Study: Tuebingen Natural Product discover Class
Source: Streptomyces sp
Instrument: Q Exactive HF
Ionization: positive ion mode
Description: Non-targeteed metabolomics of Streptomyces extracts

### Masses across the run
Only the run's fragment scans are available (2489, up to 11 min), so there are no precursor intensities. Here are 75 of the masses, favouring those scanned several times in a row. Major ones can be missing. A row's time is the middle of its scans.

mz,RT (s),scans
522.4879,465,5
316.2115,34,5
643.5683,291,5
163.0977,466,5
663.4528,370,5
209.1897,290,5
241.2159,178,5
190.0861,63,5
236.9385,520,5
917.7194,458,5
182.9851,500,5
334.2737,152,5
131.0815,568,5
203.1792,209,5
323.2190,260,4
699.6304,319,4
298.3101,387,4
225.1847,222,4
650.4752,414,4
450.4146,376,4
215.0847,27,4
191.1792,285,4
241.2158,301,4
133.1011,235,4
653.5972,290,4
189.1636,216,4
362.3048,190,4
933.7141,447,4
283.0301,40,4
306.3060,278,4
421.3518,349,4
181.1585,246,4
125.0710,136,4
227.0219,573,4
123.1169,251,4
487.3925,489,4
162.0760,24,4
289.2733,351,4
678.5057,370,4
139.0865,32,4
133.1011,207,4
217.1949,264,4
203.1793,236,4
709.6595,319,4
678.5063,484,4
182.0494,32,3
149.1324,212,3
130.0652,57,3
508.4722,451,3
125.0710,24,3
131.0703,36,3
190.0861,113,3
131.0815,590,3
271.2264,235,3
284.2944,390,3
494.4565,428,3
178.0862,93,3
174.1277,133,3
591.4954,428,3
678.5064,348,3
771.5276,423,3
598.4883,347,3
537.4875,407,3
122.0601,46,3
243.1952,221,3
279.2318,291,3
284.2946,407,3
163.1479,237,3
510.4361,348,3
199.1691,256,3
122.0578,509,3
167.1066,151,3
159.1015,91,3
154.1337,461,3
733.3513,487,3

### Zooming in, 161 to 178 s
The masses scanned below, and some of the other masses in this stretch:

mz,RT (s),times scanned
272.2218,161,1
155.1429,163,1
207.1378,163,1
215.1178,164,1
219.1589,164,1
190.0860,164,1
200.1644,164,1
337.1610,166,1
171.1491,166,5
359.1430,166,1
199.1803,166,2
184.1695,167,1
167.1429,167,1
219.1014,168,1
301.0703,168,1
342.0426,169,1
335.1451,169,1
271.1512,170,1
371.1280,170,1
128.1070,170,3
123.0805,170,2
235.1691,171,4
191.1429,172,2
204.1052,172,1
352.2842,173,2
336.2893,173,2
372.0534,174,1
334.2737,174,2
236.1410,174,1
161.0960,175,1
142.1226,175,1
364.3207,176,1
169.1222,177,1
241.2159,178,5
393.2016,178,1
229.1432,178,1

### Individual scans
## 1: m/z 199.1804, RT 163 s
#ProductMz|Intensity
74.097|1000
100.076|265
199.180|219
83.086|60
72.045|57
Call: C11H23N2O+; most likely C11H22N2O as [M+H]+. No structure assigned. (p = 0.95). Likely class: Organic carbonic acids and derivatives.
Candidates for C11H22N2O [M+H]+, with the chance of each:
3-cyclohexyl-1,1-diethylurea, CCN(CC)C(=O)NC1CCCCC1 (20%)
other (80%)
Annotated peaks:
199.180 precursor
100.076 C5H10NO+
83.086 C6H11+
74.097 C4H12N+
72.045 C3H6NO+

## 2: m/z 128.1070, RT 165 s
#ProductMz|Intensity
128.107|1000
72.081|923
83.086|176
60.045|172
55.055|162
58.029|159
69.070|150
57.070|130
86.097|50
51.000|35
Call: The ion is C7H14NO+. (p = 0.97).
Annotated peaks:
128.107 precursor
86.097 C5H12N+
83.086 C6H11+
72.081 C4H10N+
69.070 C5H9+
60.045 C2H6NO+
58.029 C2H4NO+
57.070 C4H9+
55.055 C4H7+

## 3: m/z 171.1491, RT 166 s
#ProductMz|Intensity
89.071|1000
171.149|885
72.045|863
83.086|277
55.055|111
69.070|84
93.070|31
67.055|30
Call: C9H19N2O+; most likely C9H18N2O as [M+H]+. No structure assigned. (p = 0.92).
Candidates for C9H18N2O [M+H]+, with the chance of each:
3-Cyclohexyl-1,1-dimethylurea, CN(C)C(=O)NC1CCCCC1 (25%)
other (75%)
Annotated peaks:
171.149 precursor
89.071 C3H9N2O+
83.086 C6H11+
72.045 C3H6NO+
69.070 C5H9+
55.055 C4H7+

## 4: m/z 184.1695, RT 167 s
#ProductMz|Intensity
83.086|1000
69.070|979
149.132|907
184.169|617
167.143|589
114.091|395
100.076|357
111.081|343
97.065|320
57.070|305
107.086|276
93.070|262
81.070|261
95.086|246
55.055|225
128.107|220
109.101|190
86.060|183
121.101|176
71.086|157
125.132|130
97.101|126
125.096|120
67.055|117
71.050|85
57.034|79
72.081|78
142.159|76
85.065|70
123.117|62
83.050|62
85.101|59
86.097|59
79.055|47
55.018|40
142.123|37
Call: The ion is C11H22NO+. (p = 0.99).
Annotated peaks:
184.169 precursor
167.143 C11H19O+
149.132 C11H17+
142.159 C9H20N+
128.107 C7H14NO+
125.132 C9H17+
125.096 C8H13O+
123.117 C9H15+
121.101 C9H13+
114.091 C6H12NO+
111.081 C7H11O+
109.101 C8H13+
107.086 C8H11+
100.076 C5H10NO+
97.101 C7H13+
97.065 C6H9O+
95.086 C7H11+
93.070 C7H9+
86.097 C5H12N+
86.060 C4H8NO+
85.101 C6H13+
85.065 C5H9O+
83.086 C6H11+
83.050 C5H7O+
81.070 C6H9+
79.055 C6H7+
72.081 C4H10N+
71.086 C5H11+
71.050 C4H7O+
69.070 C5H9+
67.055 C5H7+
57.070 C4H9+
57.034 C3H5O+
55.055 C4H7+
55.018 C3H3O+

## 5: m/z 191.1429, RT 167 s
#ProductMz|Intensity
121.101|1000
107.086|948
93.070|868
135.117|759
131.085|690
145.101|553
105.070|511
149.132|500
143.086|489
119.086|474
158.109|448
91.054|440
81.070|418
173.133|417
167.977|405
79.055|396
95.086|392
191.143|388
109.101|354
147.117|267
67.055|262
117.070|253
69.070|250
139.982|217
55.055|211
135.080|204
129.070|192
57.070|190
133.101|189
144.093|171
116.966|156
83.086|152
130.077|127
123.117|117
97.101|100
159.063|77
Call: The ion is C13H19O+. (p = 1.00).
Annotated peaks:
191.143 precursor
173.133 C13H17+
158.109 C12H14+•
149.132 C11H17+
147.117 C11H15+
145.101 C11H13+
144.093 C11H12+•
143.086 C11H11+
135.117 C10H15+
135.080 C9H11O+
133.101 C10H13+
131.085 C10H11+
130.077 C10H10+•
129.070 C10H9+
123.117 C9H15+
121.101 C9H13+
119.086 C9H11+
117.070 C9H9+
109.101 C8H13+
107.086 C8H11+
105.070 C8H9+
97.101 C7H13+
95.086 C7H11+
93.070 C7H9+
91.054 C7H7+
83.086 C6H11+
81.070 C6H9+
79.055 C6H7+
69.070 C5H9+
67.055 C5H7+
57.070 C4H9+
55.055 C4H7+

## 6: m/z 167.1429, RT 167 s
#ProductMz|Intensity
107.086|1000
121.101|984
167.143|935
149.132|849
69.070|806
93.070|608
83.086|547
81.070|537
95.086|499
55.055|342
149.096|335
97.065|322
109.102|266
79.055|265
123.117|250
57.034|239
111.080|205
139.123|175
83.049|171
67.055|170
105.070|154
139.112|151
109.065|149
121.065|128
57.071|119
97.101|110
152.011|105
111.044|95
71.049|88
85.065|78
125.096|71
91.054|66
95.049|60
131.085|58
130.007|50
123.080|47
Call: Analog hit: 12-Hydroxy lauric acid | O=C(O)CCCCCCCCCCCO | [M+H-2H2O]+ | delta -14.0157 | -CH2. 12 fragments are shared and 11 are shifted. That gives C11H19O+. The formula is firmer than the structure.
Annotated peaks:
167.143 precursor
149.132 C11H17+
139.112 C9H15O+
125.096 C8H13O+
123.117 C9H15+
121.101 C9H13+
111.080 C7H11O+
109.102 C8H13+
107.086 C8H11+
105.070 C8H9+
97.101 C7H13+
97.065 C6H9O+
95.086 C7H11+
93.070 C7H9+
91.054 C7H7+
85.065 C5H9O+
83.086 C6H11+
83.049 C5H7O+
81.070 C6H9+
79.055 C6H7+
71.049 C4H7O+
69.070 C5H9+
67.055 C5H7+
57.071 C4H9+
57.034 C3H5O+
55.055 C4H7+

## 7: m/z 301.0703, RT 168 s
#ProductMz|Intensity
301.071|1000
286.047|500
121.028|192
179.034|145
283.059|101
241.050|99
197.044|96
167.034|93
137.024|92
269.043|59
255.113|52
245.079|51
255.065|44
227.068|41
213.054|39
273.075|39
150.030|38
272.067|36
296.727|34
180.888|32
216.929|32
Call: The ion is C16H13O6+. (p = 1.00).
Annotated peaks:
301.071 precursor
286.047 C15H10O6+•
255.065 C15H11O4+
241.050 C14H9O4+
197.044 C9H9O5+
179.034 C9H7O4+
167.034 C8H7O4+
137.024 C7H5O3+
121.028 C7H5O2+

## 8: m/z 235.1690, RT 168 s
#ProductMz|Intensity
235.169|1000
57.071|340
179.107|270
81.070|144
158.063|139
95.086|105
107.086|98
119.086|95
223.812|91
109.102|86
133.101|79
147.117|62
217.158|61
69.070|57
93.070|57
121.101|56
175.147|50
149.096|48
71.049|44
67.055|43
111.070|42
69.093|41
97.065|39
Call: C15H23O2+; most likely C15H22O2 as [M+H]+. No structure assigned. (p = 0.91). Likely class: Benzene and substituted derivatives.
Candidates for C15H22O2 [M+H]+, with the chance of each:
3,5-Ditert-butyl-4-hydroxybenzaldehyde, CC(C)(C)c1cc(C=O)cc(C(C)(C)C)c1O (9%)
3,7,11-trimethyldodeca-2,4,6,10-tetraenoic acid, CC(C)=CCCC(C)=CC=CC(C)=CC(=O)O (5%)
3,5-Di-tert-butylsalicylaldehyde, CC(C)(C)c1cc(C=O)c(O)c(C(C)(C)C)c1 (4%)
other (82%)
Annotated peaks:
235.169 precursor
217.158 C15H21O+
179.107 C11H15O2+
149.096 C10H13O+
147.117 C11H15+
133.101 C10H13+
121.101 C9H13+
119.086 C9H11+
109.102 C8H13+
107.086 C8H11+
97.065 C6H9O+
95.086 C7H11+
93.070 C7H9+
81.070 C6H9+
71.049 C4H7O+
69.070 C5H9+
67.055 C5H7+
57.071 C4H9+

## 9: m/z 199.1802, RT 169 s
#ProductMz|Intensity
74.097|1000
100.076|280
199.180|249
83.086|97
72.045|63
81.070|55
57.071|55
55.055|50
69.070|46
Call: C11H23N2O+; most likely C11H22N2O as [M+H]+. No structure assigned. (p = 0.93). Likely class: Organic carbonic acids and derivatives.
Candidates for C11H22N2O [M+H]+, with the chance of each:
3-cyclohexyl-1,1-diethylurea, CCN(CC)C(=O)NC1CCCCC1 (20%)
other (80%)
Annotated peaks:
199.180 precursor
100.076 C5H10NO+
83.086 C6H11+
81.070 C6H9+
74.097 C4H12N+
72.045 C3H6NO+
69.070 C5H9+
57.071 C4H9+
55.055 C4H7+

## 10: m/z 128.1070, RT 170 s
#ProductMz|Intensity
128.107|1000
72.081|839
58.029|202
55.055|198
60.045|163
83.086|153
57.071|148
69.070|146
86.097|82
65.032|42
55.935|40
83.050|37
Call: The ion is C7H14NO+. (p = 0.97).
Annotated peaks:
128.107 precursor
86.097 C5H12N+
83.086 C6H11+
83.050 C5H7O+
72.081 C4H10N+
69.070 C5H9+
60.045 C2H6NO+
58.029 C2H4NO+
57.071 C4H9+
55.055 C4H7+

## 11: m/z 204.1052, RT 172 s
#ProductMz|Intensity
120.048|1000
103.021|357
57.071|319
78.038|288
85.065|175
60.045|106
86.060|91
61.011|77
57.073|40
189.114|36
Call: C9H18NO2S+; most likely C9H17NO2S as [M+H]+. No structure assigned. (p = 0.92).
Candidates for C9H17NO2S [M+H]+, with the chance of each:
CC(=O)CC(C)SCCNC(C)=O (in silico) (7%)
S-(2-acetamidoethyl) pentanethioate, CCCCC(=O)SCCNC(C)=O (in silico) (5%)
other (88%)
Annotated peaks:
120.048 C4H10NOS+
103.021 C4H7OS+
86.060 C4H8NO+
85.065 C5H9O+
78.038 C2H8NS+
61.011 C2H5S+
60.045 C2H6NO+
57.071 C4H9+

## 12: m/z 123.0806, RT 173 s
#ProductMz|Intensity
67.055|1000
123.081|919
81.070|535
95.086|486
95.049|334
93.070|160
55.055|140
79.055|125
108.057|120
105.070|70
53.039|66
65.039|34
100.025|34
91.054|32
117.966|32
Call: The ion is C8H11O+. (p = 1.00).
Annotated peaks:
123.081 precursor
108.057 C7H8O+•
105.070 C8H9+
95.086 C7H11+
95.049 C6H7O+
93.070 C7H9+
81.070 C6H9+
79.055 C6H7+
67.055 C5H7+
55.055 C4H7+
53.039 C4H5+

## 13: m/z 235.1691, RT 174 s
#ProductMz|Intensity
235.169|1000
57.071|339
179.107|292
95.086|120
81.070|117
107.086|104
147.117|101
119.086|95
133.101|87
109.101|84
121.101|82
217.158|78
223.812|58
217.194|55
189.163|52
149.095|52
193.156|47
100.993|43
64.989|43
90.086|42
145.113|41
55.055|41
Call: C15H23O2+; most likely C15H22O2 as [M+H]+. No structure assigned. (p = 0.93).
Candidates for C15H22O2 [M+H]+, with the chance of each:
3,5-Ditert-butyl-4-hydroxybenzaldehyde, CC(C)(C)c1cc(C=O)cc(C(C)(C)C)c1O (17%)
3,5-Di-tert-butylsalicylaldehyde, CC(C)(C)c1cc(C=O)c(O)c(C(C)(C)C)c1 (13%)
3,5-Di-tert-butylbenzoic acid, CC(C)(C)c1cc(C(=O)O)cc(C(C)(C)C)c1 (4%)
other (66%)
Annotated peaks:
235.169 precursor
179.107 C11H15O2+
147.117 C11H15+
133.101 C10H13+
121.101 C9H13+
119.086 C9H11+
109.101 C8H13+
107.086 C8H11+
95.086 C7H11+
81.070 C6H9+
57.071 C4H9+
55.055 C4H7+

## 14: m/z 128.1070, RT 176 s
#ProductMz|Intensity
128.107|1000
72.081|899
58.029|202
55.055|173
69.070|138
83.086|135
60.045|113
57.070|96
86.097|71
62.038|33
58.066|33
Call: The ion is C7H14NO+. (p = 0.97).
Annotated peaks:
128.107 precursor
86.097 C5H12N+
83.086 C6H11+
72.081 C4H10N+
69.070 C5H9+
60.045 C2H6NO+
58.029 C2H4NO+
57.070 C4H9+
55.055 C4H7+

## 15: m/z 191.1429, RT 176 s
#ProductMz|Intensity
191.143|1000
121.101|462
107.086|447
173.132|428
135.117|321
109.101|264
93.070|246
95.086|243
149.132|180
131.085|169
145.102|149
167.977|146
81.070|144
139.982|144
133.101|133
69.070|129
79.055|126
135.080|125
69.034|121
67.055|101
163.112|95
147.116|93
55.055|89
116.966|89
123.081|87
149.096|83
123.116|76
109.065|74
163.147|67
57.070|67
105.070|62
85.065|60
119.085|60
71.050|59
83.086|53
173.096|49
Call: The ion is C13H19O+. (p = 1.00).
Annotated peaks:
191.143 precursor
173.132 C13H17+
163.112 C11H15O+
149.132 C11H17+
149.096 C10H13O+
147.116 C11H15+
145.102 C11H13+
135.117 C10H15+
135.080 C9H11O+
133.101 C10H13+
131.085 C10H11+
123.116 C9H15+
123.081 C8H11O+
121.101 C9H13+
119.085 C9H11+
109.101 C8H13+
109.065 C7H9O+
107.086 C8H11+
105.070 C8H9+
95.086 C7H11+
93.070 C7H9+
85.065 C5H9O+
83.086 C6H11+
81.070 C6H9+
79.055 C6H7+
71.050 C4H7O+
69.070 C5H9+
69.034 C4H5O+
67.055 C5H7+
57.070 C4H9+
55.055 C4H7+

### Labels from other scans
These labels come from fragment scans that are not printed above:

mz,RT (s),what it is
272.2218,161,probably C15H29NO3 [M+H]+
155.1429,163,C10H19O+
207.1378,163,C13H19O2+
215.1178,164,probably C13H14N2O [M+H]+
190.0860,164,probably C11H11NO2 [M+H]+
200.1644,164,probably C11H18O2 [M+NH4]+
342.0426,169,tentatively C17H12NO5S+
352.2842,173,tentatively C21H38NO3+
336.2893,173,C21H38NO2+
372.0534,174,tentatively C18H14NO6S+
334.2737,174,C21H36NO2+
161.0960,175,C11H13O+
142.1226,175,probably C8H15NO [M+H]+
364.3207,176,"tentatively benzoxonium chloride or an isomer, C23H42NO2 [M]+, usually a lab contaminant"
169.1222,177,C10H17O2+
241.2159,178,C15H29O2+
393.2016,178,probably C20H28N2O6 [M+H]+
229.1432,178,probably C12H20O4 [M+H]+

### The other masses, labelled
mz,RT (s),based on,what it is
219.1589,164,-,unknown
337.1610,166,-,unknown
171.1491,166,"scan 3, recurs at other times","probably C9H18N2O [M+H]+ (perhaps background, or a peak's tail)"
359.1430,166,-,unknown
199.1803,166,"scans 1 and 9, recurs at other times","probably C11H22N2O [M+H]+ (perhaps background, or a peak's tail)"
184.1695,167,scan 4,C11H22NO+
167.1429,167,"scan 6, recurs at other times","C11H19O+ (perhaps background, or a peak's tail)"
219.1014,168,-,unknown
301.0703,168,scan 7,C16H13O6+
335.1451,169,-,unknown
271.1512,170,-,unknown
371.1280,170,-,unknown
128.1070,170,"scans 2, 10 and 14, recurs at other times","C7H14NO+ (perhaps background, or a peak's tail)"
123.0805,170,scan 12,C8H11O+
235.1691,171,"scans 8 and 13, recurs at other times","probably C15H22O2 [M+H]+ (perhaps background, or a peak's tail)"
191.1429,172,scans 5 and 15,C13H19O+
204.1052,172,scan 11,probably C9H17NO2S [M+H]+
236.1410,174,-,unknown